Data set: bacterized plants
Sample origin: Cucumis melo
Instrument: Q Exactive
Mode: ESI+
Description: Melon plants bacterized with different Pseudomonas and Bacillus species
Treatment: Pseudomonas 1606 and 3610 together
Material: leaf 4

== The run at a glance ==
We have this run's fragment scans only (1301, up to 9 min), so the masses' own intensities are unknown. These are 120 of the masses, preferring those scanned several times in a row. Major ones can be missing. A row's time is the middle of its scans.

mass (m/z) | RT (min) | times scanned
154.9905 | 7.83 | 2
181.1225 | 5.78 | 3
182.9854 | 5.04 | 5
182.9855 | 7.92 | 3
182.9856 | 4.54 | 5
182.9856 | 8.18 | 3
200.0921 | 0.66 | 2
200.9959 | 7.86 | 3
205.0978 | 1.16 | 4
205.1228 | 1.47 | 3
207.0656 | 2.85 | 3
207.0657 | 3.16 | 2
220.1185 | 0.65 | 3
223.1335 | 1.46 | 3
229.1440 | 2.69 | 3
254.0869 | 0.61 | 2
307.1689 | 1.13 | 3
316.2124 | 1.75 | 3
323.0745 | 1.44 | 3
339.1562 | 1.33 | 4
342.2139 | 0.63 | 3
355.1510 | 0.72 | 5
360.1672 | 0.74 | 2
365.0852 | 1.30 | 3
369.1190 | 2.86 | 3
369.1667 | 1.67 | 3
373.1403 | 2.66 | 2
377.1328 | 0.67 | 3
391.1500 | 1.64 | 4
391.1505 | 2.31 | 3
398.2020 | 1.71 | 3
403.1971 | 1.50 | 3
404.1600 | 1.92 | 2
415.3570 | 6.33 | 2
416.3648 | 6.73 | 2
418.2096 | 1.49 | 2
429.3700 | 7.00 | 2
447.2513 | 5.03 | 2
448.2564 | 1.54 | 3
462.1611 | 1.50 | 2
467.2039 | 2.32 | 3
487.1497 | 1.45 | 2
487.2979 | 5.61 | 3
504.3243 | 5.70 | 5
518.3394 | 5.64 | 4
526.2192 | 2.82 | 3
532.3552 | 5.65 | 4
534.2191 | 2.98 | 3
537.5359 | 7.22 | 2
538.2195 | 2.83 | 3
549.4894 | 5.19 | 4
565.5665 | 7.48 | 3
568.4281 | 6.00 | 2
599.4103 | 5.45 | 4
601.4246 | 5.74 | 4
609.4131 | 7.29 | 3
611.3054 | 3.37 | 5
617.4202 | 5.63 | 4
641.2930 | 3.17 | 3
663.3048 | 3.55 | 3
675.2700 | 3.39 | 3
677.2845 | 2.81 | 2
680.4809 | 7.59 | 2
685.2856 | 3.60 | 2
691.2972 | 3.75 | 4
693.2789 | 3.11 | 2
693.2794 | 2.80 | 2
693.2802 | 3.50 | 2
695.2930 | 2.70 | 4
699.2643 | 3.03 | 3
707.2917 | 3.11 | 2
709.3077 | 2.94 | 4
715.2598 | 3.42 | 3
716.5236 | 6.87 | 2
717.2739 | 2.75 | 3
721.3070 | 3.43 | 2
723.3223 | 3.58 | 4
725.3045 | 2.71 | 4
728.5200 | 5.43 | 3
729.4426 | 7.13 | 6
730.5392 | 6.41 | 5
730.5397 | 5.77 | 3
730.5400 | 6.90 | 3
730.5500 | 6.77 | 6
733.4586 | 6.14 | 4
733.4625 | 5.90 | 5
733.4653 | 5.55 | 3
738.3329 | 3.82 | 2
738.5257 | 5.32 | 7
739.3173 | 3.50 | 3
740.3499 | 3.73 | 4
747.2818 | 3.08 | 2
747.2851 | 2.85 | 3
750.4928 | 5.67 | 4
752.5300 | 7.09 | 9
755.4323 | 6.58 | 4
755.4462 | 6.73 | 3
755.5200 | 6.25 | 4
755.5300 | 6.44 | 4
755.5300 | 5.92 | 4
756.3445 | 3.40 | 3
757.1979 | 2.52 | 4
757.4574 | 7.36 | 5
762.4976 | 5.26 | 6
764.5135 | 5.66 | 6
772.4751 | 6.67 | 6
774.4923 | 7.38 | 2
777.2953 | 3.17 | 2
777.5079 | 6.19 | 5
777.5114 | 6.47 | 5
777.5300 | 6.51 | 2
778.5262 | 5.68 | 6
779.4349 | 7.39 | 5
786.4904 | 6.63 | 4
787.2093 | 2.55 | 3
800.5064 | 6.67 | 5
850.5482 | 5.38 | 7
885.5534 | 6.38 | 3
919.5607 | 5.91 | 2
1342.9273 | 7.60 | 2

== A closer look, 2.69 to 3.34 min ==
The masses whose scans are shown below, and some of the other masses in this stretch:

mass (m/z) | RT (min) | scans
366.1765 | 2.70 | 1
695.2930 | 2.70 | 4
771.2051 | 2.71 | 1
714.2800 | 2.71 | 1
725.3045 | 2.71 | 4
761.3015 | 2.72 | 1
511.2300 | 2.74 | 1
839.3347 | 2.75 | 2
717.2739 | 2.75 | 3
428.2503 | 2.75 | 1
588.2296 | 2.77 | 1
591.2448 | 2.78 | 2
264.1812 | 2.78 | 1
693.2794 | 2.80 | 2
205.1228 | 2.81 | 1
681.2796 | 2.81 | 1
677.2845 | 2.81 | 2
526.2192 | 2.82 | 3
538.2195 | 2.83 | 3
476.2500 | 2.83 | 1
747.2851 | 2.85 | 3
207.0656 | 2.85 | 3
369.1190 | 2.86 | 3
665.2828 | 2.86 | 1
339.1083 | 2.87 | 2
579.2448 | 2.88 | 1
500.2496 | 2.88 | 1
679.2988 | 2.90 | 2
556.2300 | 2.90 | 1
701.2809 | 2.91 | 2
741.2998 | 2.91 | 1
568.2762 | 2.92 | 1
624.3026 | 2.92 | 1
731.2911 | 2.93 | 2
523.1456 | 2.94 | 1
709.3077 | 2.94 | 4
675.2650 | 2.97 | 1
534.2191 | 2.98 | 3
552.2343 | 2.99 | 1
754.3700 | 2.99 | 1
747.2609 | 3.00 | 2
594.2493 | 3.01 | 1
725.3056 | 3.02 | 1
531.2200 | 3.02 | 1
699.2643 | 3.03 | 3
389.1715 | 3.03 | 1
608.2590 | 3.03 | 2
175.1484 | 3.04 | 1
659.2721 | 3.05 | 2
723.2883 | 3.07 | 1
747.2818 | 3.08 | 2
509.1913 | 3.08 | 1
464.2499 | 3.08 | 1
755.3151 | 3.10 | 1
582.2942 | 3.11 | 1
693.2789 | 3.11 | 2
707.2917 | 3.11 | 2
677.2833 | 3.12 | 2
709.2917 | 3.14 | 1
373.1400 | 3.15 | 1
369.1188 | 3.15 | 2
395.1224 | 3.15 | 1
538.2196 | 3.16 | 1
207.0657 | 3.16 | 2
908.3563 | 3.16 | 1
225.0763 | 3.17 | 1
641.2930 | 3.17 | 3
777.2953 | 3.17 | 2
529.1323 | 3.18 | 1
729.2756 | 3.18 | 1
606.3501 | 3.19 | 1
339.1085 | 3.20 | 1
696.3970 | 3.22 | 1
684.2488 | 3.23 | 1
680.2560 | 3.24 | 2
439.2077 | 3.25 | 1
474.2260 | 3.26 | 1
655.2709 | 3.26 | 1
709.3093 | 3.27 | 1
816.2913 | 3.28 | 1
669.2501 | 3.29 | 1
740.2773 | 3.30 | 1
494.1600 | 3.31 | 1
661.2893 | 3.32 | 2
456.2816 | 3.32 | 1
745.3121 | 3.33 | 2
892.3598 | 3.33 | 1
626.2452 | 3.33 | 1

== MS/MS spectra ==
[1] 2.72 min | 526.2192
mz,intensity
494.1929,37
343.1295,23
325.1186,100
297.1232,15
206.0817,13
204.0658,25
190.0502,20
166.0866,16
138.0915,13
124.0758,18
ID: C27H32N3O8+; most likely C27H31N3O8 as [M+H]+. No structure assigned. (p = 0.80).
Peak formulas, by exact mass: m/z 494.1929 C26H28N3O7+ loss of CH4O | m/z 343.1295 C18H19N2O5+ | m/z 325.1186 C18H17N2O4+ | m/z 297.1232 C17H17N2O3+ | m/z 206.0817 C11H12NO3+ | m/z 204.0658 C11H10NO3+ | m/z 190.0502 C10H8NO3+ | m/z 166.0866 C9H12NO2+ | m/z 138.0915 C8H12NO+ | m/z 124.0758 C7H10NO+

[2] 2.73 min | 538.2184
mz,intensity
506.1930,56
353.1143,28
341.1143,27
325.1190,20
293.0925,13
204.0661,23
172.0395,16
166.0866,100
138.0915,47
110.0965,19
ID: C28H32N3O8+; most likely C28H31N3O8 as [M+H]+. No structure assigned. (p = 0.82).
Peak formulas, by exact mass: m/z 506.1930 C27H28N3O7+ loss of CH4O | m/z 353.1143 C19H17N2O5+ | m/z 341.1143 C18H17N2O5+ | m/z 325.1190 C18H17N2O4+ | m/z 293.0925 C17H13N2O3+ | m/z 204.0661 C11H10NO3+ | m/z 172.0395 C10H6NO2+ | m/z 166.0866 C9H12NO2+ | m/z 138.0915 C8H12NO+ | m/z 110.0965 C7H12N+

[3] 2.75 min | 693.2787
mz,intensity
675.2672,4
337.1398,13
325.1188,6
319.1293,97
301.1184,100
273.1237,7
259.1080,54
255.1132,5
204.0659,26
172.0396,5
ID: C35H41N4O11+; most likely C35H40N4O11 as [M+H]+. No structure assigned. (p = 0.71).
Peak formulas, by exact mass: m/z 337.1398 C16H21N2O6+ | m/z 325.1188 C18H17N2O4+ | m/z 319.1293 C16H19N2O5+ | m/z 301.1184 C16H17N2O4+ | m/z 273.1237 C15H17N2O3+ | m/z 259.1080 C14H15N2O3+ | m/z 255.1132 C15H15N2O2+ | m/z 204.0659 C11H10NO3+ | m/z 172.0396 C10H6NO2+

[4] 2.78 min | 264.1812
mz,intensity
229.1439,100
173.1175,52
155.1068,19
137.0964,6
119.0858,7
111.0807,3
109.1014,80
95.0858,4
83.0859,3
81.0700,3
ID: Tentatively the lipid MG 9:1;O (C12H22O5, [M+NH4]+). (p = 0.57).
Peak formulas, by exact mass: m/z 229.1439 C12H21O4+ loss of H2O + NH3 | m/z 173.1175 C9H17O3+ loss of C3H9NO2 | m/z 155.1068 C9H15O2+ | m/z 137.0964 C9H13O+ | m/z 119.0858 C9H11+ | m/z 109.1014 C8H13+

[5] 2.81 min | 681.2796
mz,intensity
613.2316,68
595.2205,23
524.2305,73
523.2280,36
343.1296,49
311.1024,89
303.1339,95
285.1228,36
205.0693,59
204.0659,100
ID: Formula: undetermined. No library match.

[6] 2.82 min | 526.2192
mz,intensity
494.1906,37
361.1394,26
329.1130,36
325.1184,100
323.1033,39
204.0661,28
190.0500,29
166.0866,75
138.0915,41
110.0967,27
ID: C27H32N3O8+; most likely C27H31N3O8 as [M+H]+. No structure assigned. (p = 0.86). Likely class: Tetrapyrroles and derivatives.
Peak formulas, by exact mass: m/z 361.1394 C18H21N2O6+ | m/z 329.1130 C17H17N2O5+ | m/z 325.1184 C18H17N2O4+ | m/z 323.1033 C18H15N2O4+ | m/z 204.0661 C11H10NO3+ | m/z 190.0500 C10H8NO3+ | m/z 166.0866 C9H12NO2+ | m/z 138.0915 C8H12NO+ | m/z 110.0967 C7H12N+

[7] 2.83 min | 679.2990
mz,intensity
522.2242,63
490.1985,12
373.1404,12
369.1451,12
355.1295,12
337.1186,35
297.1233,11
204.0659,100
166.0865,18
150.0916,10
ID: C35H43N4O10+; most likely C35H42N4O10 as [M+H]+. No structure assigned. (p = 0.89). Likely class: Tetrapyrroles and derivatives.
Structure candidates for C35H42N4O10 [M+H]+, most likely first: 0.48 Hv-NCC-1, COC(=O)C1C(=O)c2c([nH]c(Cc3[nH]c(C=O)c(C)c3CCO)c2C)C1c1[nH]c(CC2NC(=O)C(C(O)CO)=C2C)c(C)c1CCC(=O)O | 0.52 none of these
Peak formulas, by exact mass: m/z 522.2242 C28H32N3O7+ | m/z 490.1985 C27H28N3O6+ | m/z 373.1404 C19H21N2O6+ | m/z 369.1451 C20H21N2O5+ | m/z 355.1295 C19H19N2O5+ | m/z 337.1186 C19H17N2O4+ | m/z 297.1233 C17H17N2O3+ | m/z 204.0659 C11H10NO3+ | m/z 166.0865 C9H12NO2+ | m/z 150.0916 C9H12NO+

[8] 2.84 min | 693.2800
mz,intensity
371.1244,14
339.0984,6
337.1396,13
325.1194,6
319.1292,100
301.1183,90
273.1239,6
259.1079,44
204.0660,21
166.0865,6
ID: C35H41N4O11+; most likely C35H40N4O11 as [M+H]+. No structure assigned. (p = 0.70).
Peak formulas, by exact mass: m/z 371.1244 C19H19N2O6+ | m/z 339.0984 C18H15N2O5+ | m/z 337.1396 C16H21N2O6+ | m/z 325.1194 C18H17N2O4+ | m/z 319.1292 C16H19N2O5+ | m/z 301.1183 C16H17N2O4+ | m/z 273.1239 C15H17N2O3+ | m/z 259.1079 C14H15N2O3+ | m/z 204.0660 C11H10NO3+ | m/z 166.0865 C9H12NO2+

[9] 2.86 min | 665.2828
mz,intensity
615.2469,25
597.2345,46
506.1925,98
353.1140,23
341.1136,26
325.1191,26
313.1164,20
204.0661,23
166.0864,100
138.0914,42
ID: Small ions: 138.0914 C8H12NO+. Tentative formulas, best first: C34H41N4O10+, score 0.09. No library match.

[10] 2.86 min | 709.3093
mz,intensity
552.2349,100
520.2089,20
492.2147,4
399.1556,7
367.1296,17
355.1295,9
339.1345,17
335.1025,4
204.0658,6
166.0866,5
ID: Tentative formulas, best first: C36H45N4O11+, score 0.10. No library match.

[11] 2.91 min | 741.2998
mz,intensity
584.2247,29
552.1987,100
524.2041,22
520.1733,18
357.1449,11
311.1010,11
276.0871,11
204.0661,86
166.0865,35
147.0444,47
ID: Formula: undetermined. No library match.

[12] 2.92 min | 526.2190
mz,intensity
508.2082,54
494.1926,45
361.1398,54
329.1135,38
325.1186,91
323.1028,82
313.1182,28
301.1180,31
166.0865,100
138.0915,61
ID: C27H32N3O8+; most likely C27H31N3O8 as [M+H]+. No structure assigned. (p = 0.86). Likely class: Tetrapyrroles and derivatives.
Peak formulas, by exact mass: m/z 508.2082 C27H30N3O7+ loss of H2O | m/z 494.1926 C26H28N3O7+ loss of CH4O | m/z 361.1398 C18H21N2O6+ | m/z 329.1135 C17H17N2O5+ | m/z 325.1186 C18H17N2O4+ | m/z 323.1028 C18H15N2O4+ | m/z 313.1182 C17H17N2O4+ | m/z 301.1180 C16H17N2O4+ | m/z 166.0865 C9H12NO2+ | m/z 138.0915 C8H12NO+

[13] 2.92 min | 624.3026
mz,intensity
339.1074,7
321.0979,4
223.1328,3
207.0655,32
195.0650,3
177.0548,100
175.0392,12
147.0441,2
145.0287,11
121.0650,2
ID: Tentative formulas, best first: C31H46NO12+, score 0.77. If right, neutral C31H42O12, [M+NH4]+. Assuming C31H46NO12+: peaks explained: 339.1074 C16H19O8+, 321.0979 C16H17O7+, 207.0655 C11H11O4+, 177.0548 C10H9O3+, 175.0392 C10H7O3+, 145.0287 C9H5O2+. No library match.

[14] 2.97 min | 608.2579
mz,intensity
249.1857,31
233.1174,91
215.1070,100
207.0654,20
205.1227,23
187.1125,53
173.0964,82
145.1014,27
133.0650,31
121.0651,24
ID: Tentative composition C26H42NO15+. (p = 0.68).
Peak formulas, by exact mass: m/z 249.1857 C16H25O2+ | m/z 233.1174 C14H17O3+ | m/z 215.1070 C14H15O2+ | m/z 207.0654 C11H11O4+ | m/z 205.1227 C13H17O2+ | m/z 187.1125 C13H15O+ | m/z 173.0964 C12H13O+ | m/z 145.1014 C11H13+ | m/z 133.0650 C9H9O+ | m/z 121.0651 C8H9O+

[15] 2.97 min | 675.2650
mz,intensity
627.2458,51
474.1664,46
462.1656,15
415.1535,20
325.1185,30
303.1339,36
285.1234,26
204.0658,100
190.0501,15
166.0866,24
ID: Tentative composition C35H39N4O10+. Another ion of the same compound would help confirm this. (p = 0.59).
Peak formulas, by exact mass: m/z 627.2458 C34H35N4O8+ loss of CH4O2 | m/z 474.1664 C26H24N3O6+ | m/z 462.1656 C25H24N3O6+ | m/z 325.1185 C18H17N2O4+ | m/z 303.1339 C16H19N2O4+ | m/z 285.1234 C16H17N2O3+ | m/z 204.0658 C11H10NO3+ | m/z 190.0501 C10H8NO3+ | m/z 166.0866 C9H12NO2+

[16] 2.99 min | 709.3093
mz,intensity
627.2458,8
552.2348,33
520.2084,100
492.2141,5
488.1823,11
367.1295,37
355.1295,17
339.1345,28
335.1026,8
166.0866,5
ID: Tentative formulas, best first: C36H45N4O11+, score 0.10. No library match.

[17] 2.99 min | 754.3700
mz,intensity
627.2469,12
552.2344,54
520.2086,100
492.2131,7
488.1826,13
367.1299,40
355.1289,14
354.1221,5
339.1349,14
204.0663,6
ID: Tentative formulas, best first: C41H53N3NaO9+, score 0.15. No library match.

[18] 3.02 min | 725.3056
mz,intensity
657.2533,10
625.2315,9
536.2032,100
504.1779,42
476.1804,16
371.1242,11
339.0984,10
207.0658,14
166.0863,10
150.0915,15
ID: Tentative composition C36H45N4O12+. Another ion of the same compound would help confirm this. (p = 0.62).
Peak formulas, by exact mass: m/z 625.2315 C34H33N4O8+ | m/z 536.2032 C28H30N3O8+ | m/z 504.1779 C27H26N3O7+ | m/z 371.1242 C19H19N2O6+ | m/z 339.0984 C18H15N2O5+ | m/z 207.0658 C11H11O4+ | m/z 166.0863 C9H12NO2+ | m/z 150.0915 C9H12NO+

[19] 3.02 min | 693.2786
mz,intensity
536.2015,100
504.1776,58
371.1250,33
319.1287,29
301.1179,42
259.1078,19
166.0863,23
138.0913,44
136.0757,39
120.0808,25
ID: Tentative composition C35H41N4O11+. (p = 0.51).
Peak formulas, by exact mass: m/z 504.1776 C27H26N3O7+ | m/z 371.1250 C19H19N2O6+ | m/z 319.1287 C16H19N2O5+ | m/z 301.1179 C16H17N2O4+ | m/z 259.1078 C14H15N2O3+ | m/z 166.0863 C9H12NO2+ | m/z 138.0913 C8H12NO+ | m/z 136.0757 C8H10NO+ | m/z 120.0808 C8H10N+

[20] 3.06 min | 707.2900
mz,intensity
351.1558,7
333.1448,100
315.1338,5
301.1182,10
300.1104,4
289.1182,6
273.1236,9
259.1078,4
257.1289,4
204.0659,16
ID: Tentative composition C36H43N4O11+. A better scan would help confirm this. (p = 0.73).
Peak formulas, by exact mass: m/z 351.1558 C17H23N2O6+ | m/z 333.1448 C17H21N2O5+ | m/z 315.1338 C17H19N2O4+ | m/z 301.1182 C16H17N2O4+ | m/z 289.1182 C15H17N2O4+ | m/z 273.1236 C15H17N2O3+ | m/z 259.1078 C14H15N2O3+ | m/z 204.0659 C11H10NO3+

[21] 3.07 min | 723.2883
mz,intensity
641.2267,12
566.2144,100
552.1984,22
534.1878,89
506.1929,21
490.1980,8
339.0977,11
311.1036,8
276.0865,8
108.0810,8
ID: Small ions: 108.0810 C7H10N+. Formula: undetermined. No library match.

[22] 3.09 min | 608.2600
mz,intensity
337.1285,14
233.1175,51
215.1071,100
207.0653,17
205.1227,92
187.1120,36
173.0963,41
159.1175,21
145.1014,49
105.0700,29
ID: Small ions: 159.1175 C12H15+, 145.1014 C11H13+, 105.0700 C8H9+. Formula: undetermined. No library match.

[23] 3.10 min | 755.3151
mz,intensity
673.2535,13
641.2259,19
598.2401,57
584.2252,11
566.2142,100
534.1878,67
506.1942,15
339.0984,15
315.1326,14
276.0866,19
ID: Formula: undetermined. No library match.

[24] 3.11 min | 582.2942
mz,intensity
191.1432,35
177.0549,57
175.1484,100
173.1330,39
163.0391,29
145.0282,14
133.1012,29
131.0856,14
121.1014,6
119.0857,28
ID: Tentative composition C29H44NO11+. (p = 0.58).
Peak formulas, by exact mass: m/z 191.1432 C13H19O+ | m/z 177.0549 C10H9O3+ | m/z 175.1484 C13H19+ | m/z 173.1330 C13H17+ | m/z 163.0391 C9H7O3+ | m/z 145.0282 C9H5O2+ | m/z 133.1012 C10H13+ | m/z 131.0856 C10H11+ | m/z 121.1014 C9H13+ | m/z 119.0857 C9H11+

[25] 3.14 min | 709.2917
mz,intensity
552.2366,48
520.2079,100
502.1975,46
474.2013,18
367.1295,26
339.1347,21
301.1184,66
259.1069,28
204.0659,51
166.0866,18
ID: Tentative composition C36H45N4O9S+. (p = 0.57).
Peak formulas, by exact mass: m/z 520.2079 C28H30N3O7+ | m/z 502.1975 C28H28N3O6+ | m/z 259.1069 C6H19N4O5S+ | m/z 204.0659 C11H10NO3+ | m/z 166.0866 C9H12NO2+

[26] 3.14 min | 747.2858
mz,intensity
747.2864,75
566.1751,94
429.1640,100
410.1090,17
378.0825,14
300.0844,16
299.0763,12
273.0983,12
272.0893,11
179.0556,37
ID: Tentative composition C37H47O16+. Another ion of the same compound would help confirm this.

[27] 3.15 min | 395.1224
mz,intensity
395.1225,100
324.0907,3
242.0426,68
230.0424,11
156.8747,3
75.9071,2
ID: C19H20N2NaO6+; most likely C19H20N2O6 as [M+Na]+. No structure assigned. Another ion of the same compound would help confirm this. (p = 0.80).
Peak formulas, by exact mass: m/z 395.1225 C19H20N2NaO6+ precursor | m/z 242.0426 C11H9NNaO4+ | m/z 230.0424 C10H9NNaO4+

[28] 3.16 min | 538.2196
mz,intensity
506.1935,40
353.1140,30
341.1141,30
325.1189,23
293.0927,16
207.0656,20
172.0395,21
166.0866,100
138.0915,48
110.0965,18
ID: C28H32N3O8+; most likely C28H31N3O8 as [M+H]+. No structure assigned. (p = 0.81).
Peak formulas, by exact mass: m/z 506.1935 C27H28N3O7+ loss of CH4O | m/z 353.1140 C19H17N2O5+ | m/z 341.1141 C18H17N2O5+ | m/z 325.1189 C18H17N2O4+ | m/z 293.0927 C17H13N2O3+ | m/z 207.0656 C11H11O4+ | m/z 172.0395 C10H6NO2+ | m/z 166.0866 C9H12NO2+ | m/z 138.0915 C8H12NO+ | m/z 110.0965 C7H12N+

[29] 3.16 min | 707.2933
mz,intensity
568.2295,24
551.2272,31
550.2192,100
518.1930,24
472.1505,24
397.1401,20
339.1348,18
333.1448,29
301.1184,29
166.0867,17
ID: C36H43N4O11+; most likely C36H42N4O11 as [M+H]+. No structure assigned. (p = 0.74).
Peak formulas, by exact mass: m/z 568.2295 C29H34N3O9+ | m/z 551.2272 C31H35O9+ | m/z 550.2192 C29H32N3O8+ | m/z 518.1930 C28H28N3O7+ | m/z 472.1505 C26H22N3O6+ | m/z 397.1401 C21H21N2O6+ | m/z 339.1348 C19H19N2O4+ | m/z 333.1448 C17H21N2O5+ | m/z 301.1184 C16H17N2O4+ | m/z 166.0867 C9H12NO2+

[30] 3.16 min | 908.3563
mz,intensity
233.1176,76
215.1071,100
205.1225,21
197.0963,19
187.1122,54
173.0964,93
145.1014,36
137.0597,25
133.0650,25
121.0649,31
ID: Small ions: 145.1014 C11H13+, 121.0649 C8H9O+. Formula: undetermined. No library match.

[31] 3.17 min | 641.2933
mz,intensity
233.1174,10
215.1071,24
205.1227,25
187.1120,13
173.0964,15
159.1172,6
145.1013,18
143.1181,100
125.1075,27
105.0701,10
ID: Small ions: 159.1172 C12H15+, 145.1013 C11H13+, 143.1181 C7H15N2O+, 125.1075 C7H13N2+, 105.0701 C8H9+. Tentative formulas, best first: C30H45N2O13+, score 0.49. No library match.

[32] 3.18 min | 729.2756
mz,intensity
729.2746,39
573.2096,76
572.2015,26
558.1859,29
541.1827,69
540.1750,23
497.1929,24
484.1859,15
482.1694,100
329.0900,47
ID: Elutes with scan 29, and the two masses fit one molecule, C36H42N4O11, as [M+H]+ there and [M+Na]+ here. That would make the ion C36H42N4NaO11+.
Peak formulas, by exact mass: m/z 729.2746 C36H42N4NaO11+ precursor | m/z 540.1750 C28H27N3NaO7+ | m/z 482.1694 C26H25N3NaO5+ | m/z 329.0900 C18H14N2NaO3+

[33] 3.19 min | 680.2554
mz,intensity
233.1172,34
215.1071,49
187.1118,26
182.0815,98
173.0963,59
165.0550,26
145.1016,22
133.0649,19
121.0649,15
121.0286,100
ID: Tentative formulas, best first: C32H42NO15+, score 0.68. If right, neutral C32H38O15, [M+NH4]+. Assuming C32H42NO15+: assigned product ions: 233.1172 C14H17O3+, 215.1071 C14H15O2+, 187.1118 C13H15O+, 182.0815 C9H12NO3+, 173.0963 C12H13O+, 165.0550 C9H9O3+, 145.1016 C11H13+, 133.0649 C9H9O+, 121.0649 C8H9O+, 121.0286 C7H5O2+. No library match.

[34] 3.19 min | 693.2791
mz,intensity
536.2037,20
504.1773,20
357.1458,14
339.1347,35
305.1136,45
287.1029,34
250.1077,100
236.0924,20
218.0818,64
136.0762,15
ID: Small ions: 136.0762 C8H10NO+. Formula: undetermined. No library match.

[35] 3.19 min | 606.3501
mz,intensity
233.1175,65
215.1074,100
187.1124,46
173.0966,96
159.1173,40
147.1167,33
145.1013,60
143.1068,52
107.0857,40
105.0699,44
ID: Tentative formulas, best first: C29H52NO12+, score 0.75. Assuming C29H52NO12+: assigned product ions: 233.1175 C14H17O3+, 215.1074 C14H15O2+, 187.1124 C13H15O+, 173.0966 C12H13O+, 159.1173 C12H15+, 147.1167 C11H15+, 145.1013 C11H13+, 143.1068 C8H15O2+, 107.0857 C8H11+, 105.0699 C8H9+. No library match.

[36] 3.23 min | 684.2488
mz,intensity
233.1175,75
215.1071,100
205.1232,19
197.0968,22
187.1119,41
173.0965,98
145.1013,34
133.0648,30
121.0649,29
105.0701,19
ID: Tentative composition C31H42NO16+. (p = 0.66).
Peak formulas, by exact mass: m/z 233.1175 C14H17O3+ | m/z 215.1071 C14H15O2+ | m/z 205.1232 C13H17O2+ | m/z 197.0968 C14H13O+ | m/z 187.1119 C13H15O+ | m/z 173.0965 C12H13O+ | m/z 145.1013 C11H13+ | m/z 133.0648 C9H9O+ | m/z 121.0649 C8H9O+ | m/z 105.0701 C8H9+

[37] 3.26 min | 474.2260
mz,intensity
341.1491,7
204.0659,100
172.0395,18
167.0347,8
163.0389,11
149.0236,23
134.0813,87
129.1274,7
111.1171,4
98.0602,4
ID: Small ions: 134.0813 C5H12NO3+, 129.1274 C8H17O+. Tentative formulas, best first: C27H33NNaO5+, score 0.08. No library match.

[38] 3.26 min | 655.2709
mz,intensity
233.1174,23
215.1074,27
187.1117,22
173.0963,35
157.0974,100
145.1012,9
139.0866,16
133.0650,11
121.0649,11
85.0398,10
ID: Small ions: 157.0974 C7H13N2O2+, 145.1012 C11H13+, 139.0866 C7H11N2O+, 121.0649 C8H9O+, 85.0398 C3H5N2O+. Formula: undetermined. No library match.

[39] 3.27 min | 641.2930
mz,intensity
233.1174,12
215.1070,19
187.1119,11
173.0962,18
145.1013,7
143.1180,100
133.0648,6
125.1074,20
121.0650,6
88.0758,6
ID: Small ions: 145.1013 C11H13+, 143.1180 C7H15N2O+, 125.1074 C7H13N2+, 121.0650 C8H9O+, 88.0758 C4H10NO+. Tentative formulas, best first: C30H45N2O13+, score 0.44. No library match.

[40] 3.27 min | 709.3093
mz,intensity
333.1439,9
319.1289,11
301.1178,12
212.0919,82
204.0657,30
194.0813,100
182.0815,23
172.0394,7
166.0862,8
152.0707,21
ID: Small ions: 152.0707 C8H10NO2+. Tentative formulas, best first: C36H45N4O11+, score 0.10. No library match.

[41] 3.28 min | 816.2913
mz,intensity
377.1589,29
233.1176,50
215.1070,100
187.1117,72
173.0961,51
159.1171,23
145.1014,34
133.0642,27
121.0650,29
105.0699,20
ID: Small ions: 159.1171 C12H15+, 145.1014 C11H13+, 121.0650 C8H9O+, 105.0699 C8H9+. Formula: undetermined. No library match.

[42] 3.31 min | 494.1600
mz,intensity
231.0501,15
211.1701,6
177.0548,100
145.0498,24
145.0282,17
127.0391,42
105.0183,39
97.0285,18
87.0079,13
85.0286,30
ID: Small ions: 145.0498 C6H9O4+, 127.0391 C6H7O3+, 105.0183 C3H5O4+, 97.0285 C5H5O2+, 87.0079 C3H3O3+, 85.0286 C4H5O2+. Tentative formulas, best first: C22H28N3O8S+, score 0.37. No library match.

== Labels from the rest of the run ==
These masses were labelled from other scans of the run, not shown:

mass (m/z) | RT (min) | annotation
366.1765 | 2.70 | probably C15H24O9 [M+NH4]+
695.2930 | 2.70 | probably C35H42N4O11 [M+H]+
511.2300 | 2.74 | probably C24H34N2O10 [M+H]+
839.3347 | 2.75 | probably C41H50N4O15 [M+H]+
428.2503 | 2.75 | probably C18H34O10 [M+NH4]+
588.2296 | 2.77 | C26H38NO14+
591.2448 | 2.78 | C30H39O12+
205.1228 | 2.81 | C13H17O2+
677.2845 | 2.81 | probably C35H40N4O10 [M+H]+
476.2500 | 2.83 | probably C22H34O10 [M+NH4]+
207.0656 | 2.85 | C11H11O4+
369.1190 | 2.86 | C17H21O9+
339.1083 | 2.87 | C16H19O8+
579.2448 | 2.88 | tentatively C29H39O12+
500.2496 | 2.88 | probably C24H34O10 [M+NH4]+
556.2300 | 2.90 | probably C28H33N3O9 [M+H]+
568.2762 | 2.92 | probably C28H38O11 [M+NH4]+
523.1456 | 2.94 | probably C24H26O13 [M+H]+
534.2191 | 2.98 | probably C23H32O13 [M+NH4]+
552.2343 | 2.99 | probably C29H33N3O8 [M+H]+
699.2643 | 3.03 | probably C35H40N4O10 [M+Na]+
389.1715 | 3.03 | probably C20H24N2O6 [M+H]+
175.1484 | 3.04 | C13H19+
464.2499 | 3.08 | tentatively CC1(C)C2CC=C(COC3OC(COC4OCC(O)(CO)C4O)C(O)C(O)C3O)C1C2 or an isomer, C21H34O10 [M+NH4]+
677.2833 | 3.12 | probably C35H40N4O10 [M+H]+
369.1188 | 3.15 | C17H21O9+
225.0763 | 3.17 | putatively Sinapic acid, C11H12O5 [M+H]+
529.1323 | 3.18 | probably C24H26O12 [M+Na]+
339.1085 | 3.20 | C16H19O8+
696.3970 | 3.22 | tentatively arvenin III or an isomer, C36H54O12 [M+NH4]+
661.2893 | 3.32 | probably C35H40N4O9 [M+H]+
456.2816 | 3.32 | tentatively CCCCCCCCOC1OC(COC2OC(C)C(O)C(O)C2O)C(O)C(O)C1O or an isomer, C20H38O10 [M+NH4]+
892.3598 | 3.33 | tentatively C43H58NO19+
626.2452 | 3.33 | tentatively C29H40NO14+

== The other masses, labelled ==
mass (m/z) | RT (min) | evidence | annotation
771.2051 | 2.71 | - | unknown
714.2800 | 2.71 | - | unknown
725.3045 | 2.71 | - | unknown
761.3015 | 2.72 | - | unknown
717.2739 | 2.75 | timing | probably [M+Na]+ of the molecule that gives 695.2930 (C35H42N4O11)
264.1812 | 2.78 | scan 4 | tentatively MG 9:1;O, C12H22O5 [M+NH4]+
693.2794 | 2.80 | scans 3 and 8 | probably C35H40N4O11 [M+H]+
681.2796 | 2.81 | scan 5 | unknown
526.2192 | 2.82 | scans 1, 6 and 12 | probably C27H31N3O8 [M+H]+
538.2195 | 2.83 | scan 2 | probably C28H31N3O8 [M+H]+
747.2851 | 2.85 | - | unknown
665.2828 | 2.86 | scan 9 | unknown
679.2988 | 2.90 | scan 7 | probably C35H42N4O10 [M+H]+
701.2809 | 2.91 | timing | probably [M+Na]+ of the molecule that gives 679.2988 (C35H42N4O10)
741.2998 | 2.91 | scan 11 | unknown
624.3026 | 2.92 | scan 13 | unknown
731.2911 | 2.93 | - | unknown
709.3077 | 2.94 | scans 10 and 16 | unknown
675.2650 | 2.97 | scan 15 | tentatively C35H39N4O10+
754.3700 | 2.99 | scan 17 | unknown
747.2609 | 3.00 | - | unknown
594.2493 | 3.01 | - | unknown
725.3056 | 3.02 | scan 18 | tentatively C36H45N4O12+
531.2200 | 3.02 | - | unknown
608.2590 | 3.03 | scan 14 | tentatively C26H42NO15+
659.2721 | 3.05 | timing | probably [M+H-H2O]+ of the molecule that gives 677.2833 (C35H40N4O10)
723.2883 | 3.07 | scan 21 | unknown
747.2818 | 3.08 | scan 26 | tentatively C37H47O16+
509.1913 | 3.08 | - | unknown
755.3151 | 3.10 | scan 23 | unknown
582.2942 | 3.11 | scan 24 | tentatively C29H44NO11+
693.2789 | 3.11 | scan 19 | tentatively C35H41N4O11+
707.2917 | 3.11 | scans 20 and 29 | probably C36H42N4O11 [M+H]+
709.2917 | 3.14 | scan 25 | tentatively C36H45N4O9S+
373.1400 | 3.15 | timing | probably [M+H]+ of the molecule that gives 395.1224 (C19H20N2O6)
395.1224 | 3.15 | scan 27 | probably C19H20N2O6 [M+Na]+
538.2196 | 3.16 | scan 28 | probably C28H31N3O8 [M+H]+
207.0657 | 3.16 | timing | probably [M+H-H2O]+ of the molecule that gives 225.0763 (putatively Sinapic acid)
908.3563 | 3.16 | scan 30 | unknown
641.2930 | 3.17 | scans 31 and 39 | unknown
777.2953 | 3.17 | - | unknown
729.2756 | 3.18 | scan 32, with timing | probably [M+Na]+ of the molecule that gives 707.2917 (C36H42N4O11)
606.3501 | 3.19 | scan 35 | unknown
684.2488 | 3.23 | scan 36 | tentatively C31H42NO16+
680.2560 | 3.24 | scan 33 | unknown
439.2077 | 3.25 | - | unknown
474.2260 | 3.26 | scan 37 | unknown
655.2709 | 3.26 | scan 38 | unknown
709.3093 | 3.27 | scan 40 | unknown
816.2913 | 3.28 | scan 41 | unknown
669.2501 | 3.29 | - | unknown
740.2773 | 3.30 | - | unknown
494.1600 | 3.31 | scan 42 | unknown
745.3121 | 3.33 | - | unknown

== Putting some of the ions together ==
- At 2.70 min, 2 masses probably come from one molecule, C35H42N4O11: 695.2930 [M+H]+ and 717.2739 [M+Na]+.
- At 2.90 min, 2 masses probably come from one molecule, C35H42N4O10: 679.2988 [M+H]+ and 701.2809 [M+Na]+.
- At 3.11 min, 2 masses probably come from one molecule, C36H42N4O11: 707.2917 [M+H]+ and 729.2756 [M+Na]+.
- At 3.12 min, 2 masses probably come from one molecule, C35H40N4O10: 677.2833 [M+H]+ and 659.2721 [M+H-H2O]+.
- At 3.15 min, 2 masses probably come from one molecule, C19H20N2O6: 395.1224 [M+Na]+ and 373.1400 [M+H]+.
- At 3.17 min, 2 masses probably come from one molecule, putatively Sinapic acid (C11H12O5): 225.0763 [M+H]+ and 207.0657 [M+H-H2O]+.